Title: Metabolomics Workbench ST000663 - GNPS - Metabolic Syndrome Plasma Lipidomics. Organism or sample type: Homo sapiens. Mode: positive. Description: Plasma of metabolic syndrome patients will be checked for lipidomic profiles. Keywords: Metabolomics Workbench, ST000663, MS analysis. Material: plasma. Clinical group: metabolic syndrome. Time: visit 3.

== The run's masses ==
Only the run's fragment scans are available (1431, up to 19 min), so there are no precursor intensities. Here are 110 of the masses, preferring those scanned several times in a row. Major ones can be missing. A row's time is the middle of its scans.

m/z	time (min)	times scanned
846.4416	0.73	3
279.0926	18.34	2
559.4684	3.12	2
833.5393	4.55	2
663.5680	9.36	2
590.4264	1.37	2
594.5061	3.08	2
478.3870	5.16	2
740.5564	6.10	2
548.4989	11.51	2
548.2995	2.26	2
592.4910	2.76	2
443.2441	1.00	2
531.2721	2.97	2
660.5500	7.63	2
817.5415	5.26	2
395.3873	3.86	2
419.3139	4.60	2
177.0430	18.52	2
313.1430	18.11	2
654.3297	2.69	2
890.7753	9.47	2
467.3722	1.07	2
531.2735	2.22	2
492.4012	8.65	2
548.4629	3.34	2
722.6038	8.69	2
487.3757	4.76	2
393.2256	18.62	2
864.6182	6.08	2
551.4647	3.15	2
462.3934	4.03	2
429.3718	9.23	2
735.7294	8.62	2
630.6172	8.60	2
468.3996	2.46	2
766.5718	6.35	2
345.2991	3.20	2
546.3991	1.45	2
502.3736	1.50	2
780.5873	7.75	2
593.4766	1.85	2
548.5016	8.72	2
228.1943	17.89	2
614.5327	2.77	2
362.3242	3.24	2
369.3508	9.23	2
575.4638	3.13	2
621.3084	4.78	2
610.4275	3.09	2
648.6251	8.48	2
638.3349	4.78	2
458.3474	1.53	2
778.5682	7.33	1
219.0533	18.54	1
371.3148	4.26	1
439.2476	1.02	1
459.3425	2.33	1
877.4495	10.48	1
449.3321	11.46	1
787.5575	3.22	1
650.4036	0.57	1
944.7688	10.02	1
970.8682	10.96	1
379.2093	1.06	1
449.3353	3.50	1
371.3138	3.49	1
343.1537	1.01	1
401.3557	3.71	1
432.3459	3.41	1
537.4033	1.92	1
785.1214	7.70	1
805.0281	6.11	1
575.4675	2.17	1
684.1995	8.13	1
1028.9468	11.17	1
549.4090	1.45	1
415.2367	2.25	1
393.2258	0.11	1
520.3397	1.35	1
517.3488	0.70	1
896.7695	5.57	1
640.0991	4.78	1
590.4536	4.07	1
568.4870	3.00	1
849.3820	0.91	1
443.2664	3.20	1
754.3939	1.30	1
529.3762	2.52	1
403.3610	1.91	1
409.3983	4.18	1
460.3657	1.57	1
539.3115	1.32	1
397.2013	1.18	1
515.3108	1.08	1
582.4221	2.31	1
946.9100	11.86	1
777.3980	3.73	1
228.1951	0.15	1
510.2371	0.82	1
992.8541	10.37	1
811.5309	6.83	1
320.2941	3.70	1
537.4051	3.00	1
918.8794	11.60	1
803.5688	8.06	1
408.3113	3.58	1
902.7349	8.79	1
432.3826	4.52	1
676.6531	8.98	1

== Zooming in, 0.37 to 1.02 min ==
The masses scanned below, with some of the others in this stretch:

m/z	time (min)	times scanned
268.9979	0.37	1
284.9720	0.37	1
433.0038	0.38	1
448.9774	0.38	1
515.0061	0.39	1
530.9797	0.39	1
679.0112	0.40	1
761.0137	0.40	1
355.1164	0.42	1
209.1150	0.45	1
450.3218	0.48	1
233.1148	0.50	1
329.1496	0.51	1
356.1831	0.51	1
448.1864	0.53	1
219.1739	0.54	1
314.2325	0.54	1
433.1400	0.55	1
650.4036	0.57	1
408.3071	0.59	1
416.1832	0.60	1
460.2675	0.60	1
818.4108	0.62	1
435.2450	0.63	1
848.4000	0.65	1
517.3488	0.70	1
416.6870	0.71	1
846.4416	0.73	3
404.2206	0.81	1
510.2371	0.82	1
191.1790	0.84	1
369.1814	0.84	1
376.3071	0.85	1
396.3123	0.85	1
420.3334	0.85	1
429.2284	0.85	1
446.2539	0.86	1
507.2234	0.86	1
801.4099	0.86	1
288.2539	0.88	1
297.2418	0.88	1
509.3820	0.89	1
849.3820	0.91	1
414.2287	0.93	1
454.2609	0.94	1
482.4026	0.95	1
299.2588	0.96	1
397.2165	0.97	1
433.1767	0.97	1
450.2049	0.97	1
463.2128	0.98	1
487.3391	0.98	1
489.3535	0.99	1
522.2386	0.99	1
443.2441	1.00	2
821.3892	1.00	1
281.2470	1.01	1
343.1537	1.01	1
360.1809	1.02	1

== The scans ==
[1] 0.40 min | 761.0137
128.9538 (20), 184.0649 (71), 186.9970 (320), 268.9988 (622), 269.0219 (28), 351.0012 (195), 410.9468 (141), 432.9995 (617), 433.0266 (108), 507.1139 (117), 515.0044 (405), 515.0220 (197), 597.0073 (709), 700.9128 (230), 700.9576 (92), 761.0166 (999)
Reads as salt cluster ion (C18H27O18Na10+).

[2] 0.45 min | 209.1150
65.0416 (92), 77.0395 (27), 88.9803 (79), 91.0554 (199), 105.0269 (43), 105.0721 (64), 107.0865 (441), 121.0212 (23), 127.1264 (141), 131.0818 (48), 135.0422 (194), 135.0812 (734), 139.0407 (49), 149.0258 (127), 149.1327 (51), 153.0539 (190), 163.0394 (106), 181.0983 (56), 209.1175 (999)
Ion formula C12H17O3+; adduct and structure open. This scan alone may not settle the call.

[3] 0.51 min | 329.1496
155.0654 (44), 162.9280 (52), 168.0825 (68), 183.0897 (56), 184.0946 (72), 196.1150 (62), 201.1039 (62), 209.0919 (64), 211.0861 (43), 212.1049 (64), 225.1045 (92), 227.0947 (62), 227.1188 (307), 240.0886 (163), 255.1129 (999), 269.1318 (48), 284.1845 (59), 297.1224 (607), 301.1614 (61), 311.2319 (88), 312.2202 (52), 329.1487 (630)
Ion C18H21N2O4+, likely [M+H]+ of C18H20N2O4; structure open.
Annotated peaks: 209.0919 C10H13N2O3+ | 211.0861 C13H11N2O+ | 227.1188 C14H15N2O+ | 240.0886 C14H12N2O2+• | 255.1129 C15H15N2O2+ (loss of C3H6O2) | 297.1224 C17H17N2O3+ (loss of CH4O) | 329.1487 precursor

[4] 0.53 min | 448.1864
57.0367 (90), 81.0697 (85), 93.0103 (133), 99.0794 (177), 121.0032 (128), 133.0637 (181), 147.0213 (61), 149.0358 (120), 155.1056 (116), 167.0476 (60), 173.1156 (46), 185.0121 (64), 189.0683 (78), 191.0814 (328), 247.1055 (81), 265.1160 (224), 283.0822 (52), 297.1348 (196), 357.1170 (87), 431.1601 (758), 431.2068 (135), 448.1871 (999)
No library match. No formula scored well. Losses from the precursor: NH3 to 431.1601. By mass alone: 81.0697 C6H9+.

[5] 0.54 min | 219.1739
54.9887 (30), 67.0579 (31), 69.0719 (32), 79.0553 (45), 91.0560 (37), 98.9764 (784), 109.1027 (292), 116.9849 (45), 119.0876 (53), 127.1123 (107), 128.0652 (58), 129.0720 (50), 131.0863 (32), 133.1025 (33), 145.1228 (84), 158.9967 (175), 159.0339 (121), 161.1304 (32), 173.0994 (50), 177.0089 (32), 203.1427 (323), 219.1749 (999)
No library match. No formula scored well. By mass alone: 127.1123 C8H15O+.

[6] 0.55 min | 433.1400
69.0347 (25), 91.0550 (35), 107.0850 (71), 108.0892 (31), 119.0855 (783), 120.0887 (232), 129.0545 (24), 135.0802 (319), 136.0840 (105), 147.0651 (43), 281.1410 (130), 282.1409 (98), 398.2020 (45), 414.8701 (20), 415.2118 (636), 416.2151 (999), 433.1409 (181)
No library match. No formula scored well. By mass alone: 119.0855 C9H11+, 107.0850 C8H11+.

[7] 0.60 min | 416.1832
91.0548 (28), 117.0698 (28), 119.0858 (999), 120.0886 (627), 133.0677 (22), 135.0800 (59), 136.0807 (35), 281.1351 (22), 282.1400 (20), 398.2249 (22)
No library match. Ranked ion formulas (unconfirmed): C18H30N3O6S+, score 0.10. By mass alone: 119.0858 C9H11+.

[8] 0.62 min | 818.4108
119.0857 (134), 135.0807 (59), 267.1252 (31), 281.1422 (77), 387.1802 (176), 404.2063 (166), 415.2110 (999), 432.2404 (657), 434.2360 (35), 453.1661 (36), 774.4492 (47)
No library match. No formula scored well. By mass alone: 135.0807 C9H11O+, 119.0857 C9H11+.

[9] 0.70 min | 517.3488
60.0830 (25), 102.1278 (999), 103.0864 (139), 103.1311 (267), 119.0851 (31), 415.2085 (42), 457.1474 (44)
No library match. No formula scored well. By mass alone: 103.0864 C4H11N2O+, 102.1278 C6H16N+.

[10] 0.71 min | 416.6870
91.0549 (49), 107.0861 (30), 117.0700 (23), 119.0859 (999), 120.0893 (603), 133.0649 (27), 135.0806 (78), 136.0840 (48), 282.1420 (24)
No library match. No formula scored well. By mass alone: 135.0806 C9H11O+, 119.0859 C9H11+.

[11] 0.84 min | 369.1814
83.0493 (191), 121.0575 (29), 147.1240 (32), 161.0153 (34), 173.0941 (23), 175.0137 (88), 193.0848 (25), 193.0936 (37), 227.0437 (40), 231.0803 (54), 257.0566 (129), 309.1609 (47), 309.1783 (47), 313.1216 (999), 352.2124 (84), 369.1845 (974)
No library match. No formula scored well. Losses from the precursor: C4H8 to 313.1216. By mass alone: 83.0493 C5H7O+.

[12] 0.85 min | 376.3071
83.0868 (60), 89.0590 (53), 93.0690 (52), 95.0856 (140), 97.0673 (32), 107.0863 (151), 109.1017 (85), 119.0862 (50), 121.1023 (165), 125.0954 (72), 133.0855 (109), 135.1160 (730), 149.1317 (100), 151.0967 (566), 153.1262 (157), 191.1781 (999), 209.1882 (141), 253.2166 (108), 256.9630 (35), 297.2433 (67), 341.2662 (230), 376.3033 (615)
Tentative composition C20H42NO5+.
Annotated peaks: 93.0690 C7H9+ | 95.0856 C7H11+ | 107.0863 C8H11+ | 109.1017 C8H13+ | 119.0862 C9H11+ | 125.0954 C8H13O+ | 135.1160 C10H15+ | 149.1317 C11H17+ | 151.0967 C6H15O4+ | 153.1262 C10H17O+ | 191.1781 C14H23+ | 297.2433 C18H33O3+ | 341.2662 C20H37O4+ (loss of H2O + NH3) | 376.3033 precursor

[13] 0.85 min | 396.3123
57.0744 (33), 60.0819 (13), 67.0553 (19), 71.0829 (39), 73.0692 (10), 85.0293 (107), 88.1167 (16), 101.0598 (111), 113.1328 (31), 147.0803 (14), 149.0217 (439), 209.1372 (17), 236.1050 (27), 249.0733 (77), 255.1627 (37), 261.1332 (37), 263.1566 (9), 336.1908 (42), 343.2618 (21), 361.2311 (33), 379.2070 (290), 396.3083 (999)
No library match. No formula scored well. By mass alone: 113.1328 C8H17+, 85.0293 C4H5O2+.

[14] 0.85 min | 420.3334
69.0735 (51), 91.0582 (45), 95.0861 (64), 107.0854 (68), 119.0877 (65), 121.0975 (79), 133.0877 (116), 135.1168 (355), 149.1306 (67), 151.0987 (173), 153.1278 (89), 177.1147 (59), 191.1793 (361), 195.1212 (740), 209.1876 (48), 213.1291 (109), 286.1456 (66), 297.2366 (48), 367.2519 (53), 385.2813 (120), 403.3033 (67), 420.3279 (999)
Tentative composition C22H46NO6+.
Annotated peaks: 95.0861 C7H11+ | 107.0854 C8H11+ | 135.1168 C10H15+ | 151.0987 C9H13NO+• | 153.1278 C10H17O+ | 191.1793 C14H23+ | 195.1212 C8H19O5+ | 403.3033 C22H43O6+ (loss of NH3) | 420.3279 precursor

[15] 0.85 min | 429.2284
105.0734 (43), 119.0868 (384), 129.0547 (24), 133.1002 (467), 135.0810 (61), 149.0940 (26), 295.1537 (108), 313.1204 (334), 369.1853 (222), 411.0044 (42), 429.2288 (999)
Ion C25H33O6+, likely [M+H]+ of C25H32O6; structure open.
Annotated peaks: 129.0547 C6H9O3+ | 133.1002 C10H13+ | 135.0810 C9H11O+ | 295.1537 C16H23O5+ | 313.1204 C22H17O2+ | 429.2288 precursor
Structure candidates for C25H32O6 [M+H]+, most likely first: Cc1ccc(C2OC3COC(c4ccc(C(C)C)cc4)OC3C(C(O)CO)O2)cc1C: 12% | Cc1ccc(C2OCC3OC(c4ccc(C(C)C)cc4)OC(C(O)CO)C3O2)cc1C: 6% | none of these: 82%

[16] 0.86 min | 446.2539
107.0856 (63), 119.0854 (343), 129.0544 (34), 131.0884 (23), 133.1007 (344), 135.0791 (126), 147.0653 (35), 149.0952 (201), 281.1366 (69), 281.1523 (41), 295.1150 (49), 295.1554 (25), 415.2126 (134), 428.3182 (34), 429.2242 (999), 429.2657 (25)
Elutes with scan 15, and together they fit one molecule, C25H32O6, as [M+H]+ there and [M+NH4]+ here. So this ion is probably C25H36NO6+.
Annotated peaks: 107.0856 C8H11+ | 119.0854 C9H11+ | 133.1007 C10H13+ | 135.0791 C9H11O+ | 149.0952 C10H13O+ | 281.1366 C15H21O5+ | 281.1523 C19H21O2+ | 295.1150 C15H19O6+ | 415.2126 C24H31O6+ (loss of CH5N) | 429.2242 C25H33O6+ (loss of NH3)
Structure candidates for C25H32O6 [M+NH4]+, most likely first: Cc1ccc(C2OC(C(O)CO)C3OC(c4ccc(C)c(C)c4)OC(C)C3O2)cc1C: 7% | Cc1ccc(C2OC3COC(c4ccc(C(C)C)cc4)OC3C(C(O)CO)O2)cc1C: 5% | Cc1ccc(C2OCC3OC(c4ccc(C(C)C)cc4)OC(C(O)CO)C3O2)cc1C: 3% | none of these: 85%

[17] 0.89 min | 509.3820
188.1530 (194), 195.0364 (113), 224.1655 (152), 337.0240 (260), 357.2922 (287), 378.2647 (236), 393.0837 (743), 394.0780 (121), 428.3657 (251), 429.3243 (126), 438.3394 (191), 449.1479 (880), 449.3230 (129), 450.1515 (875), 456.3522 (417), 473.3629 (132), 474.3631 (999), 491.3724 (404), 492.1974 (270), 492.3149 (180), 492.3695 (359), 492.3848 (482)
Ion formula C30H53O6+; adduct and structure open. Much of the strong signal is not assigned to this ion.

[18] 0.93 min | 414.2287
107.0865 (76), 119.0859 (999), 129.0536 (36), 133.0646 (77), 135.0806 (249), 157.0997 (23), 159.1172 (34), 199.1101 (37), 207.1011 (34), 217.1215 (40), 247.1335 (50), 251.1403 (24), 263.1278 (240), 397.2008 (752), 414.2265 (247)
Ion C24H32NO5+, likely [M+NH4]+ of C24H28O5; structure open.
Annotated peaks: 119.0859 C9H11+ | 133.0646 C9H9O+ | 135.0806 C9H11O+ | 247.1335 C15H19O3+ | 263.1278 C15H19O4+ | 397.2008 C24H29O5+ (loss of NH3) | 414.2265 precursor

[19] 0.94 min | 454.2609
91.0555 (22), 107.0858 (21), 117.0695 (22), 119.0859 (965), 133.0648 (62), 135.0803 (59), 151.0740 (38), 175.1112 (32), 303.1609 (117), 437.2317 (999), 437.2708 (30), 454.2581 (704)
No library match. Ranked ion formulas (unconfirmed): C24H40NO5S+, score 0.43. By mass alone: 119.0859 C9H11+.

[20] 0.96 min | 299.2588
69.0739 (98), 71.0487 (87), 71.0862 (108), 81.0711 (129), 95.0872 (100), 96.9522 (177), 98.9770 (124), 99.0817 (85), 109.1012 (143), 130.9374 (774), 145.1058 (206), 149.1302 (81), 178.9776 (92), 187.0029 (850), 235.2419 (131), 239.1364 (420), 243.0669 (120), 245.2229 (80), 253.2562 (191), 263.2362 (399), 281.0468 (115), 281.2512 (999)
Ion formula C18H35O3+; adduct and structure open. This scan alone may not settle the call.

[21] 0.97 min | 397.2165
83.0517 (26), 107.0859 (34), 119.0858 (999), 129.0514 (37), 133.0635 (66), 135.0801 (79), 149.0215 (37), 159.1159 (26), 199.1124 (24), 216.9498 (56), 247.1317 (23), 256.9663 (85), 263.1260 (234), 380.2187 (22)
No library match. Ranked ion formulas (unconfirmed): C19H34NaO7+, score 0.10. By mass alone: 119.0858 C9H11+.

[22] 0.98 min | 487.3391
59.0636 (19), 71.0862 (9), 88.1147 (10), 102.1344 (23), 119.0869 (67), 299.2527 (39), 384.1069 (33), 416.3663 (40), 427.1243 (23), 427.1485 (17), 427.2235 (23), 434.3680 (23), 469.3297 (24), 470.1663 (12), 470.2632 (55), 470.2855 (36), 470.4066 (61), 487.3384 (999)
Tentative composition C30H47O5+.

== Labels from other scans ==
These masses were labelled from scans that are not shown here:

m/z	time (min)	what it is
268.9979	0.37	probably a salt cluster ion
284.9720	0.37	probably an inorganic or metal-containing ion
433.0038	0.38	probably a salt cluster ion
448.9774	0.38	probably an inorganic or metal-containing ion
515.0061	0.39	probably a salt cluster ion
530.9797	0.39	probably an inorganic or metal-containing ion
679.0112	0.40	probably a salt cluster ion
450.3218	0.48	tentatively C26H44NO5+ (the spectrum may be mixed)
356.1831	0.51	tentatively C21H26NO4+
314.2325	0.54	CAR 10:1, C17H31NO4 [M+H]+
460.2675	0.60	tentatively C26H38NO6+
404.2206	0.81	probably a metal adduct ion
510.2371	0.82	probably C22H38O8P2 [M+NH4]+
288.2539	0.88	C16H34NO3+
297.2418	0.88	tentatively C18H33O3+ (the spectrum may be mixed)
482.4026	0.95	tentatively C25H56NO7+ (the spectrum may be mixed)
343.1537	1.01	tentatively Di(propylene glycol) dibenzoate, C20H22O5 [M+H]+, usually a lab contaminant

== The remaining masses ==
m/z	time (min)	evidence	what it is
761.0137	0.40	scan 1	probably a salt cluster ion
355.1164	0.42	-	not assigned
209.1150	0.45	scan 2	probably C12H17O3+
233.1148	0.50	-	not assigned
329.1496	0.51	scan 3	probably C18H20N2O4 [M+H]+
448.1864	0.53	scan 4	not assigned
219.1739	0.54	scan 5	not assigned
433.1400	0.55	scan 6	not assigned
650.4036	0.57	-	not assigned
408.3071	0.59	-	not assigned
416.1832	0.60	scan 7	not assigned
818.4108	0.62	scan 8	not assigned
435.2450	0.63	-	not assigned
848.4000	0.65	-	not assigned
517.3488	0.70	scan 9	not assigned
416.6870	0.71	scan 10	not assigned
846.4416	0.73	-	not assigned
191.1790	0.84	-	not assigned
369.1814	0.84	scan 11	not assigned
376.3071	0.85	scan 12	tentatively C20H42NO5+
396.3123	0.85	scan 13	not assigned
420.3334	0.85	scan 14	tentatively C22H46NO6+
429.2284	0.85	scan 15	probably C25H32O6 [M+H]+
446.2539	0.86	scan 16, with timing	probably [M+NH4]+ of the molecule that gives 429.2284 (C25H32O6)
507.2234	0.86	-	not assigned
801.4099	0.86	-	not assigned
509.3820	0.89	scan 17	probably C30H53O6+ (the spectrum may be mixed)
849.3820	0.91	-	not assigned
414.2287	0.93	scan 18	probably C24H28O5 [M+NH4]+
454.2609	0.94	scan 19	not assigned
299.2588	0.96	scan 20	probably C18H35O3+
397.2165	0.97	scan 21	not assigned
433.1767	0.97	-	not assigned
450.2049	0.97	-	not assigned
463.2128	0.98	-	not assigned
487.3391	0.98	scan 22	tentatively C30H47O5+
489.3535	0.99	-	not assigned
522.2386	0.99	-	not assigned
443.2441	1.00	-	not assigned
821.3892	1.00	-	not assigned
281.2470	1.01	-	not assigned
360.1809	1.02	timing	probably [M+NH4]+ of the molecule that gives 343.1537 (tentatively Di(propylene glycol) dibenzoate), usually a lab contaminant

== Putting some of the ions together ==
- At 0.85 min, 2 masses probably come from one molecule, C25H32O6: 429.2284 [M+H]+ and 446.2539 [M+NH4]+.
- At 1.01 min, 2 masses probably come from one molecule, tentatively Di(propylene glycol) dibenzoate (C20H22O5), usually a lab contaminant: 343.1537 [M+H]+ and 360.1809 [M+NH4]+.